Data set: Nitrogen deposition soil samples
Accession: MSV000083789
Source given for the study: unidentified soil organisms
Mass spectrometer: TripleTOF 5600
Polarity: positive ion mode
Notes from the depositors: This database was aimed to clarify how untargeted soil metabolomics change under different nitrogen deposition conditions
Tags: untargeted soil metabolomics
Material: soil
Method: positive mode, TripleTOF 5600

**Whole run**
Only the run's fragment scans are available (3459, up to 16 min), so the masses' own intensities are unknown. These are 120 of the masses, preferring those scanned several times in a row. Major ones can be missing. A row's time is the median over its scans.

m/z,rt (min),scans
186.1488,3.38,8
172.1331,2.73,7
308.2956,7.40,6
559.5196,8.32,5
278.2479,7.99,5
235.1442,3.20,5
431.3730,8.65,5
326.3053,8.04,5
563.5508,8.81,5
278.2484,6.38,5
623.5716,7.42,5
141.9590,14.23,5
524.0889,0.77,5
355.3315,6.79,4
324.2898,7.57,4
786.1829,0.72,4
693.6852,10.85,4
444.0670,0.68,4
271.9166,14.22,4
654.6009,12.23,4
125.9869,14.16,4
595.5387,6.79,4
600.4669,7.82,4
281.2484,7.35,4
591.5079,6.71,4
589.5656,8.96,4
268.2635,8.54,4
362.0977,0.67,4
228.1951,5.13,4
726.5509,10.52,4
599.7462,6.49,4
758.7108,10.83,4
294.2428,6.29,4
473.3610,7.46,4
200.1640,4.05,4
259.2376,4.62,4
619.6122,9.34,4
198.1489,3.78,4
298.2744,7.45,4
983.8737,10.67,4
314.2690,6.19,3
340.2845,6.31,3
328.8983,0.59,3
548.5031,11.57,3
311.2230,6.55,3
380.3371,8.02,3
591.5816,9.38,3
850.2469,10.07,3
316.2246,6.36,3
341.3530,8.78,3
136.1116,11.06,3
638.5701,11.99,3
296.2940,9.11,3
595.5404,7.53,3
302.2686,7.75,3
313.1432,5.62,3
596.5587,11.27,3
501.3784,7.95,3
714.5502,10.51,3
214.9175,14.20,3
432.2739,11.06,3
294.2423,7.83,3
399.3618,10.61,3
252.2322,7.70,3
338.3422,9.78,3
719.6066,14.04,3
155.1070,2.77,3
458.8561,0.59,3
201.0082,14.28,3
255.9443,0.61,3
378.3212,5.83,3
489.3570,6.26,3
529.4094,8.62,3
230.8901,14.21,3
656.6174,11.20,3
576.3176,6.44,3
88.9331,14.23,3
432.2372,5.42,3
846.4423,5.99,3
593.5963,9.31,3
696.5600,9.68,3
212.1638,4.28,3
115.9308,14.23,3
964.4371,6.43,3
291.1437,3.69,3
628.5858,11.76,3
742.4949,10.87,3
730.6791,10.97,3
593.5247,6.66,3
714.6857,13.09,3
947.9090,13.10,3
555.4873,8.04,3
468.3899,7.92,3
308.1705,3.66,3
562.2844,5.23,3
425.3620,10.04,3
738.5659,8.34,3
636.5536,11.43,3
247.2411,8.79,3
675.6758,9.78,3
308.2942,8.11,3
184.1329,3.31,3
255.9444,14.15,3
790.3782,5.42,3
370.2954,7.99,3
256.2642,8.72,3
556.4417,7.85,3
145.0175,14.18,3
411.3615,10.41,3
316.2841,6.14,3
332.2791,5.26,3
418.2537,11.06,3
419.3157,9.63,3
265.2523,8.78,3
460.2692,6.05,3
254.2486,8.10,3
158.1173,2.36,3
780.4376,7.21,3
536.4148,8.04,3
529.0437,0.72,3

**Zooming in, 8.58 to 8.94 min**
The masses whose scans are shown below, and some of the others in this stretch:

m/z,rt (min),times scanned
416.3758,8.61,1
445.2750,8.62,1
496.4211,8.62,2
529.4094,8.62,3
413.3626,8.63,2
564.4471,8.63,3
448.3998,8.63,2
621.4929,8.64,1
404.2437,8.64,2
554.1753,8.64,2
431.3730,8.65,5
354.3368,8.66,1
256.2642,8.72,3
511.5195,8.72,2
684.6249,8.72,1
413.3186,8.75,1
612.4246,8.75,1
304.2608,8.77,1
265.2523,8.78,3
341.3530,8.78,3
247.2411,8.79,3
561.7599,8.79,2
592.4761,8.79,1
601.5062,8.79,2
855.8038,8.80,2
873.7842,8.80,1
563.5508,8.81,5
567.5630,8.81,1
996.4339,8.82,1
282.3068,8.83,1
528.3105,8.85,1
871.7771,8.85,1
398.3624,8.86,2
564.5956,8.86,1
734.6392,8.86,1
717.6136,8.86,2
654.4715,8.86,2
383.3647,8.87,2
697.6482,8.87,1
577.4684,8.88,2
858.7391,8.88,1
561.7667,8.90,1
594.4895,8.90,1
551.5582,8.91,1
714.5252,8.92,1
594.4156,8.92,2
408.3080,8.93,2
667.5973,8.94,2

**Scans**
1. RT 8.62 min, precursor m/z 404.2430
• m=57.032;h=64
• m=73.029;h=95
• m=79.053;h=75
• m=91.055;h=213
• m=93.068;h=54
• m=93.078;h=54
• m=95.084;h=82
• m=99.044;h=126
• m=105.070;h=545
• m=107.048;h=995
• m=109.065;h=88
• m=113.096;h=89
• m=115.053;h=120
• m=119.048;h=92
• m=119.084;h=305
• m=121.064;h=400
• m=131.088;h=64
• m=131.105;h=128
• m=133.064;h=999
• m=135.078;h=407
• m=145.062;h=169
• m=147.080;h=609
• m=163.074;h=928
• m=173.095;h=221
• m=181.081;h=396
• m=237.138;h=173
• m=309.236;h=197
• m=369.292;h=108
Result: Low-mass fragments fit 105.070 C8H9+, 91.055 C7H7+, 73.029 C3H5O2+.

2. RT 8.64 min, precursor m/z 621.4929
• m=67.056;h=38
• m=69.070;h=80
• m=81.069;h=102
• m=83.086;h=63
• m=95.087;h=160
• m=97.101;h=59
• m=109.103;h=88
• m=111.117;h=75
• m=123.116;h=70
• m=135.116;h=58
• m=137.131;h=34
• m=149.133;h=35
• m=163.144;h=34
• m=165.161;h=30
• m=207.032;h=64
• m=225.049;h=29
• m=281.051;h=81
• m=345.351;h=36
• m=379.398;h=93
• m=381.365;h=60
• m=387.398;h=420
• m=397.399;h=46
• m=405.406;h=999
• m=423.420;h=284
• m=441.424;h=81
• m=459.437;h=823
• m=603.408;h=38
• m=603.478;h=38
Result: Low-mass fragments fit 111.117 C8H15+, 109.103 C8H13+, 97.101 C7H13+, 95.087 C7H11+, 83.086 C6H11+, 69.070 C5H9+.

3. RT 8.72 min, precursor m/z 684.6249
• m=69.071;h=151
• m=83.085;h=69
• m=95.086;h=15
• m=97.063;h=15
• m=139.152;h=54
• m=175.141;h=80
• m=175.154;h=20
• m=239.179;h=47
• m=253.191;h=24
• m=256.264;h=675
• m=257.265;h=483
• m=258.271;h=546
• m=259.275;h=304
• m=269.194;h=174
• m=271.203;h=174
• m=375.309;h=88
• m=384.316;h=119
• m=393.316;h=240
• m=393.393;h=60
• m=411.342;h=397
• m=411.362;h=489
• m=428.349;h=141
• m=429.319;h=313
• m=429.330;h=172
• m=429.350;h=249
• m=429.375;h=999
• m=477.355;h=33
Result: Low-mass fragments fit 83.085 C6H11+, 69.071 C5H9+.

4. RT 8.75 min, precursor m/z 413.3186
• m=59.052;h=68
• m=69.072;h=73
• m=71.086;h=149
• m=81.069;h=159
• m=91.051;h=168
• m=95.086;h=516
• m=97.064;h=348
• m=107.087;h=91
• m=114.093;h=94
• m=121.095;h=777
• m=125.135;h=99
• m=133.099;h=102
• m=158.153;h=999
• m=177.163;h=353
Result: Low-mass fragments fit 95.086 C7H11+, 71.086 C5H11+.

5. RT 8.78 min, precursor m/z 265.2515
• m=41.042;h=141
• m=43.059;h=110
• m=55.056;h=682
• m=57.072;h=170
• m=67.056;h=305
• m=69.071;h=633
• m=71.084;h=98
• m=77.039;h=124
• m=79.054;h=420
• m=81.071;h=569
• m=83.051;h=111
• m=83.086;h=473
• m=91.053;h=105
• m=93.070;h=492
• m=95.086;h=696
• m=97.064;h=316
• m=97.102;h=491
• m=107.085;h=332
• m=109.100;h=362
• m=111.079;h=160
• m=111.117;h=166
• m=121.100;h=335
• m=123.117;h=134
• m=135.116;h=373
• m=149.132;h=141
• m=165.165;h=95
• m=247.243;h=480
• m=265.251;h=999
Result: C18H33O+; most likely C18H34O2 as [M+H-H2O]+. No structure assigned. (p = 0.92). Class: Fatty Acyls.
Fragment ions:
- 67.056: C5H7+ (loss of C13H26O)
- 69.071: C5H9+ (loss of C13H24O)
- 77.039: C6H5+
- 79.054: C6H7+ (loss of C12H26O)
- 81.071: C6H9+ (loss of C12H24O)
- 83.086: C6H11+ (loss of C12H22O)
- 91.053: C7H7+
- 93.070: C7H9+ (loss of C11H24O)
- 95.086: C7H11+ (loss of C11H22O)
- 97.064: C6H9O+ (loss of C12H24)
- 97.102: C7H13+ (loss of C11H20O)
- 107.085: C8H11+ (loss of C10H22O)
- 111.117: C8H15+ (loss of C10H18O)
- 121.100: C9H13+ (loss of C9H20O)
- 123.117: C9H15+ (loss of C9H18O)
- 135.116: C10H15+ (loss of C8H18O)
- 149.132: C11H17+ (loss of C7H16O)
- 165.165: C12H21+ (loss of C6H12O)
- 247.243: C18H31+ (loss of H2O)
- 265.251: C18H33O+ precursor

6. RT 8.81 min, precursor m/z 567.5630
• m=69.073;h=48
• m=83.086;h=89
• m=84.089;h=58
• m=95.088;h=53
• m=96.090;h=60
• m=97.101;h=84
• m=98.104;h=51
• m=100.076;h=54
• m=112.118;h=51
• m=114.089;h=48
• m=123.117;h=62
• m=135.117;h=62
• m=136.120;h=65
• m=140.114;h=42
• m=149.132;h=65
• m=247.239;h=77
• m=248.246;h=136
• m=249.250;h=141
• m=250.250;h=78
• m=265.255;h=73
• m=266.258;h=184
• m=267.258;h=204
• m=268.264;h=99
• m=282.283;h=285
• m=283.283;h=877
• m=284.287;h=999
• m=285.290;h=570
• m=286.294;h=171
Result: The ion at 284.287 would be the monomer if this is a proton-bound dimer. Low-mass fragments fit 135.117 C10H15+, 123.117 C9H15+, 97.101 C7H13+, 83.086 C6H11+.

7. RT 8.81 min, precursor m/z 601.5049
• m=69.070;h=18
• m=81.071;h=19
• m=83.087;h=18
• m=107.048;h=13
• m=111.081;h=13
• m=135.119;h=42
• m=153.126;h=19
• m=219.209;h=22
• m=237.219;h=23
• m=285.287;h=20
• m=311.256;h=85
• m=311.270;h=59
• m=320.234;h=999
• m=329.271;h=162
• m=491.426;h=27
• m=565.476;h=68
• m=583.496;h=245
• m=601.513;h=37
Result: Tentative composition C36H70KN2O2+. Another ion of the same compound would help confirm this. (p = 0.85).
Fragment ions:
- 311.270: C18H35N2O2+
- 320.234: C18H35KNO+
- 583.496: C36H68KN2O+ (loss of H2O)
- 601.513: C36H70KN2O2+ precursor

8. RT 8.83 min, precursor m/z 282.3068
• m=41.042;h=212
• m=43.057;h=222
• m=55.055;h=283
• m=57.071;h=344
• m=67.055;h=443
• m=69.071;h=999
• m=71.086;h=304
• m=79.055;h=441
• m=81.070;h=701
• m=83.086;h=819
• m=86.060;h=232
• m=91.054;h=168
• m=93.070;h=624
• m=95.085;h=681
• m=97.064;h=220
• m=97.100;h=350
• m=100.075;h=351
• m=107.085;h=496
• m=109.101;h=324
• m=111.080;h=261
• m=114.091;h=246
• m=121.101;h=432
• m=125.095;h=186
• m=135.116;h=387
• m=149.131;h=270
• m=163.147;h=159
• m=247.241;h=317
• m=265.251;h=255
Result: Low-mass fragments fit 81.070 C6H9+, 79.055 C6H7+, 71.086 C5H11+, 69.071 C5H9+, 67.055 C5H7+, 57.071 C4H9+, 55.055 C4H7+.

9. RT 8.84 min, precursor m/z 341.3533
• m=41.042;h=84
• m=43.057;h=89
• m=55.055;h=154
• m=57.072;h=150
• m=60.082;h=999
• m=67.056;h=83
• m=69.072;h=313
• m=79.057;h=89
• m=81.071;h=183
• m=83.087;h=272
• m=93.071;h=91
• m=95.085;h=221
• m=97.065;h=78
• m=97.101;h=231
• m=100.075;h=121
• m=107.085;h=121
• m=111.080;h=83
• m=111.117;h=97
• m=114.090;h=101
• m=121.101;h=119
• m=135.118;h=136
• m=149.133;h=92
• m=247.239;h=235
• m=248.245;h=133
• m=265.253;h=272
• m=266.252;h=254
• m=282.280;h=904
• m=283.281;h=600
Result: Tentative composition C21H45N2O+. A better scan would help confirm this.

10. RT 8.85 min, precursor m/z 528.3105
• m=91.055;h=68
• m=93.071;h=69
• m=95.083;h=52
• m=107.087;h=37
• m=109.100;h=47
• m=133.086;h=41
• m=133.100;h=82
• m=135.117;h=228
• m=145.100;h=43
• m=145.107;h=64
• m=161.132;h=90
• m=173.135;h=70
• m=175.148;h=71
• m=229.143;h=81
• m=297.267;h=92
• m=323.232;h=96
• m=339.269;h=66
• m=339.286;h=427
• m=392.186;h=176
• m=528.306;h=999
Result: Low-mass fragments fit 135.117 C10H15+, 107.087 C8H11+, 93.071 C7H9+, 91.055 C7H7+.

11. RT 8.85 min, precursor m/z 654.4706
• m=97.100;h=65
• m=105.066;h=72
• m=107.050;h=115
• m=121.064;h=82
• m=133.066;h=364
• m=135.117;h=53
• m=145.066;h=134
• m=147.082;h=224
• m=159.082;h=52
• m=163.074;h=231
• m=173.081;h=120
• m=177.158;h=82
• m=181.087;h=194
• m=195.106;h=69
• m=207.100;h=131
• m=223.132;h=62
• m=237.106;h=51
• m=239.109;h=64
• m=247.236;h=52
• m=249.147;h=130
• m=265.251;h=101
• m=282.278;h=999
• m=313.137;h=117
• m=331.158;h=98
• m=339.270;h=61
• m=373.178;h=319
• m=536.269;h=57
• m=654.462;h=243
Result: Low-mass fragments fit 135.117 C10H15+, 107.050 C7H7O+, 105.066 C3H9N2O2+, 97.100 C7H13+.

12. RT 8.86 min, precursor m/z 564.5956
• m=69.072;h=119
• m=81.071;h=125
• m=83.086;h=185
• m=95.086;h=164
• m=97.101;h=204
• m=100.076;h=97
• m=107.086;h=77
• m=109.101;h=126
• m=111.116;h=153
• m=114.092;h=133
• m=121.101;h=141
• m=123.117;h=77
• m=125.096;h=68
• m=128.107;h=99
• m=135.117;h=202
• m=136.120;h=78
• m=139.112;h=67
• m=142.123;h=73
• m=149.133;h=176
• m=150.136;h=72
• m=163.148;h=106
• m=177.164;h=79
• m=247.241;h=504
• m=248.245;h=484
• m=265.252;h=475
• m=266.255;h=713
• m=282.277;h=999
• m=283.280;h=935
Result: Low-mass fragments fit 149.133 C11H17+, 121.101 C9H13+, 111.116 C8H15+, 109.101 C8H13+, 107.086 C8H11+, 97.101 C7H13+, 95.086 C7H11+, 83.086 C6H11+, 81.071 C6H9+.

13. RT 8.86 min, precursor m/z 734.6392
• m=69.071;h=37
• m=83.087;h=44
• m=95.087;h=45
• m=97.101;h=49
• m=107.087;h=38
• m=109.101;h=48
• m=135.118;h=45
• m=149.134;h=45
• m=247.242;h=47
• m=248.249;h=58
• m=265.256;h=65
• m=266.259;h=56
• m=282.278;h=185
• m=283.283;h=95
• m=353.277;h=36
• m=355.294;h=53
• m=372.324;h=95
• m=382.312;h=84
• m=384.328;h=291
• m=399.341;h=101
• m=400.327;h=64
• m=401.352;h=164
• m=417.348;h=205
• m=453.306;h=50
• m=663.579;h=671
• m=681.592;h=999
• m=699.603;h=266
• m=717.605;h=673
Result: Tentative composition C44H84N3O5+. Another ion of the same compound would help confirm this. (p = 0.78).
Fragment ions:
- 83.087: C6H11+
- 95.087: C7H11+
- 97.101: C7H13+
- 109.101: C8H13+
- 135.118: C10H15+
- 149.134: C11H17+
- 247.242: C18H31+
- 266.259: C16H32N3+
- 282.278: C18H36NO+
- 355.294: C20H39N2O3+
- 382.312: C26H40NO+
- 384.328: C26H42NO+
- 399.341: C26H43N2O+
- 417.348: C26H45N2O2+
- 663.579: C41H77NO5+•
- 681.592: C44H77N2O3+ (loss of 2 H2O + NH3)
- 699.603: C44H79N2O4+ (loss of H2O + NH3)

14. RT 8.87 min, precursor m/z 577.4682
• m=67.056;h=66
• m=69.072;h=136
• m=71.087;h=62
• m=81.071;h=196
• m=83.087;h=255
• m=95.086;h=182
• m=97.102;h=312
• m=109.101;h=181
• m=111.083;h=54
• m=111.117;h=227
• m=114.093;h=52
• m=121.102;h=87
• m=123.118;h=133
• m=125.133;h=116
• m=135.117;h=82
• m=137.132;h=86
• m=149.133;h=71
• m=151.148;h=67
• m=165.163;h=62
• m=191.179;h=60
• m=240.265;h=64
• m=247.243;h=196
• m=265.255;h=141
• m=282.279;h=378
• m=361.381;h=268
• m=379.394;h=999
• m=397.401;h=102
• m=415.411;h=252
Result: Likely CC(O)CCCCCCCCCCCCCCCCCCCCCC(O)CCOC1OC(CO)C(O)C(O)C1O or a close isomer (C32H64O8, [M+H]+). (p = 0.86). Class: Fatty Acyls.
Ranked candidates for C32H64O8 [M+H]+:
- CC(O)CCCCCCCCCCCCCCCCCCCCCC(O)CCOC1OC(CO)C(O)C(O)C1O: 0.41
- none of these: 0.59
Fragment ions:
- 81.071: C6H9+
- 83.087: C6H11+
- 95.086: C7H11+
- 97.102: C7H13+
- 109.101: C8H13+
- 111.117: C8H15+
- 121.102: C9H13+
- 123.118: C9H15+
- 125.133: C9H17+
- 135.117: C10H15+
- 137.132: C10H17+
- 149.133: C11H17+
- 151.148: C11H19+
- 165.163: C12H21+
- 191.179: C14H23+
- 247.243: C18H31+
- 265.255: C18H33O+
- 379.394: C26H51O+ (loss of C6H14O7)

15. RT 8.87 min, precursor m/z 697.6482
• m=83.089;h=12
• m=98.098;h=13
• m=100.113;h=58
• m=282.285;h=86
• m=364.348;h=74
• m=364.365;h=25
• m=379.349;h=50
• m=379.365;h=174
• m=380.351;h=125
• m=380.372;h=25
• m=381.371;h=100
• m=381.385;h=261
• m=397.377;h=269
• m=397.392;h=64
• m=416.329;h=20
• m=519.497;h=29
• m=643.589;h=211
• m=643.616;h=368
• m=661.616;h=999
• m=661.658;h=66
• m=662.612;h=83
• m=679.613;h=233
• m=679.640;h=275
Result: C42H85N2O5+; most likely C42H84N2O5 as [M+H]+. No structure assigned. (p = 0.82).
Fragment ions:
- 100.113: C6H14N+
- 380.351: C24H46NO2+
- 381.371: C25H49O2+
- 381.385: C24H49N2O+
- 643.589: C42H77NO3+•
- 643.616: C42H79N2O2+ (loss of 3 H2O)
- 662.612: C42H80NO4+ (loss of H2O + NH3)
- 679.640: C42H83N2O4+ (loss of H2O)

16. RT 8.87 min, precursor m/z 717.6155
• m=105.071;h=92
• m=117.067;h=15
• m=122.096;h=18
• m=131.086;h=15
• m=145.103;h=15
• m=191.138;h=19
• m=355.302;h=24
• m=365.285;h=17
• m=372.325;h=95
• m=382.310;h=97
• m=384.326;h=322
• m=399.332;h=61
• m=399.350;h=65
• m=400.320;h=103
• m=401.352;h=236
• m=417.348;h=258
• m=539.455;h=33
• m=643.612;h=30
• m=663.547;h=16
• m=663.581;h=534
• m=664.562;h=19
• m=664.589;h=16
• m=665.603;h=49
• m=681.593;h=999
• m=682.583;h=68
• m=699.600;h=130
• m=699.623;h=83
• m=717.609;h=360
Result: C44H81N2O5+; most likely C44H80N2O5 as [M+H]+. No structure assigned. (p = 0.72).
Fragment ions:
- 105.071: C8H9+
- 382.310: C26H40NO+
- 384.326: C26H42NO+
- 399.350: C24H47O4+
- 417.348: C26H45N2O2+
- 681.593: C44H77N2O3+ (loss of 2 H2O)
- 682.583: C44H76NO4+ (loss of H2O + NH3)
- 717.609: C44H81N2O5+ precursor

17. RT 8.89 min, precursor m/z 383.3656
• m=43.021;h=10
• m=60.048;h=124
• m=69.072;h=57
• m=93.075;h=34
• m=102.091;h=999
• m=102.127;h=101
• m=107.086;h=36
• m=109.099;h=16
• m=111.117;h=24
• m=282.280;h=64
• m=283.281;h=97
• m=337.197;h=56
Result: Candidate ion formulas, none certain: C23H47N2O2+, score 0.16. Low-mass fragments fit 102.127 C6H16N+.

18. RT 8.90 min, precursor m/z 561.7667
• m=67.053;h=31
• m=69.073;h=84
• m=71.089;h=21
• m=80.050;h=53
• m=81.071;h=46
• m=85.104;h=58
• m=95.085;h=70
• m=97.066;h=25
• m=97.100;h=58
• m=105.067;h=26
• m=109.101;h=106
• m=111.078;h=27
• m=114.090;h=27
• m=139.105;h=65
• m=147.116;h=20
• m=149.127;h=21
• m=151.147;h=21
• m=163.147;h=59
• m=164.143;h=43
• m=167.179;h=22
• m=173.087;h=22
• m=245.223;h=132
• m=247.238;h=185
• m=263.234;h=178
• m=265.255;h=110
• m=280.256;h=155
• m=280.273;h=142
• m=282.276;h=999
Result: Low-mass fragments fit 109.101 C8H13+, 80.050 C5H6N+.

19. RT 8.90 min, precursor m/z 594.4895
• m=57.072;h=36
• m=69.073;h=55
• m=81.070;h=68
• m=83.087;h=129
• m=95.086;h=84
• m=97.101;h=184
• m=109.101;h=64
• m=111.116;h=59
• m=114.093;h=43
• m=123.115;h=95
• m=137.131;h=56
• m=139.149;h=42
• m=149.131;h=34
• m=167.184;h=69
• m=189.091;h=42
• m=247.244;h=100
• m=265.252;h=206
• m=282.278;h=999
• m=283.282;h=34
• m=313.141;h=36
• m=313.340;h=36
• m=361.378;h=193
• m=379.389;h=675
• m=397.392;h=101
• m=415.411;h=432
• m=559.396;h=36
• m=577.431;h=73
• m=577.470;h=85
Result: Composition C32H68NO8+; not identified further. (p = 0.98).
Fragment ions:
- 81.070: C6H9+
- 95.086: C7H11+
- 97.101: C7H13+
- 109.101: C8H13+
- 111.116: C8H15+
- 139.149: C10H19+
- 189.091: C12H13O2+
- 247.244: C18H31+
- 265.252: C18H33O+
- 282.278: C18H36NO+
- 577.470: C32H65O8+ (loss of NH3)

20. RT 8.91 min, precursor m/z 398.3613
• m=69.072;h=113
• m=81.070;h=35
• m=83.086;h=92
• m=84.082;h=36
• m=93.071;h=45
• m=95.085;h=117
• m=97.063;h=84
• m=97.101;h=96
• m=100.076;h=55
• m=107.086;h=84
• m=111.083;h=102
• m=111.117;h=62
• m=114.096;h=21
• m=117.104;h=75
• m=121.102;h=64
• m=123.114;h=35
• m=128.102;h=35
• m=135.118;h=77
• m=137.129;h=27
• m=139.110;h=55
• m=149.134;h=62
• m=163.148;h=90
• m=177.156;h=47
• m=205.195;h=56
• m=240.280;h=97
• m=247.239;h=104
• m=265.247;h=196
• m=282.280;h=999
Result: Candidate ion formulas, none certain: C24H48NO3+, score 0.29. Low-mass fragments fit 149.134 C11H17+, 135.118 C10H15+, 121.102 C9H13+, 117.104 C5H13N2O+, 111.117 C8H15+, 107.086 C8H11+, 97.101 C7H13+, 95.085 C7H11+, 83.086 C6H11+.

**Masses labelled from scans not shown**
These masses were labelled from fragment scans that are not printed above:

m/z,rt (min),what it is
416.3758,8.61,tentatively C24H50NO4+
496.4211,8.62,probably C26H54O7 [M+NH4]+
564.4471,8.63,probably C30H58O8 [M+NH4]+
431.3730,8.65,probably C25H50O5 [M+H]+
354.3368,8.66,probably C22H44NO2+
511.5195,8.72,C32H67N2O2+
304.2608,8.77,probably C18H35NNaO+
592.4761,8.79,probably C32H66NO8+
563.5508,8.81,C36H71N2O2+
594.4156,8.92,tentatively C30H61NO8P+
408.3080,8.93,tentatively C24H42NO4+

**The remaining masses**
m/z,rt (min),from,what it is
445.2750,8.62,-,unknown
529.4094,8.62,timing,probably [M+H-H2O]+ of the molecule that gives 564.4471 (C30H58O8)
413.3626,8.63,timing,probably [M+H-H2O]+ of the molecule that gives 431.3730 (C25H50O5)
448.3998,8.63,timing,probably [M+NH4]+ of the molecule that gives 431.3730 (C25H50O5)
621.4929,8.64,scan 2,unknown
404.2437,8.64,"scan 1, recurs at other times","unknown (perhaps background, or a peak's tail)"
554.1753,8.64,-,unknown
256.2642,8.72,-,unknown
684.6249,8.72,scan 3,unknown
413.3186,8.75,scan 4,unknown
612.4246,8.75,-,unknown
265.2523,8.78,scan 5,probably C18H34O2 [M+H-H2O]+
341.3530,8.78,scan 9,tentatively C21H45N2O+
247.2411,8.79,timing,probably [M+H-2H2O]+ of the molecule that gives 265.2523 (C18H34O2)
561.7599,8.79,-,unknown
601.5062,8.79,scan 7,tentatively C36H70KN2O2+
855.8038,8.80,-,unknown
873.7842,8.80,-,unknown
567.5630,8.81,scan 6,unknown
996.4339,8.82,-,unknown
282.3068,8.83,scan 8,unknown
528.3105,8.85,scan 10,unknown
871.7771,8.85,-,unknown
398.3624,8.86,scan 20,unknown
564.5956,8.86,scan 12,unknown
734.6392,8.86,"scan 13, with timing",probably [M+NH4]+ of the molecule that gives 717.6136 (C44H80N2O5)
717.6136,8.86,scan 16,probably C44H80N2O5 [M+H]+
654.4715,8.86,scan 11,unknown
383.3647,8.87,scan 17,unknown
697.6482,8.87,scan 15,probably C42H84N2O5 [M+H]+
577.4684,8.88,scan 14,"likely CC(O)CCCCCCCCCCCCCCCCCCCCCC(O)CCOC1OC(CO)C(O)C(O)C1O or an isomer, C32H64O8 [M+H]+"
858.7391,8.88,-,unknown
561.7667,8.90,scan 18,unknown
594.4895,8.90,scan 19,C32H68NO8+
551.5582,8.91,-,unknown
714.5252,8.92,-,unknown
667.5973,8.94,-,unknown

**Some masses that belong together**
- At 8.63 min, 2 masses probably come from one molecule, C30H58O8: 564.4471 [M+NH4]+ and 529.4094 [M+H-H2O]+.
- At 8.65 min, 3 masses probably come from one molecule, C25H50O5: 431.3730 [M+H]+, 448.3998 [M+NH4]+ and 413.3626 [M+H-H2O]+.
- At 8.78 min, 2 masses probably come from one molecule, C18H34O2: 265.2523 [M+H-H2O]+ and 247.2411 [M+H-2H2O]+.
- At 8.86 min, 2 masses probably come from one molecule, C44H80N2O5: 717.6136 [M+H]+ and 734.6392 [M+NH4]+.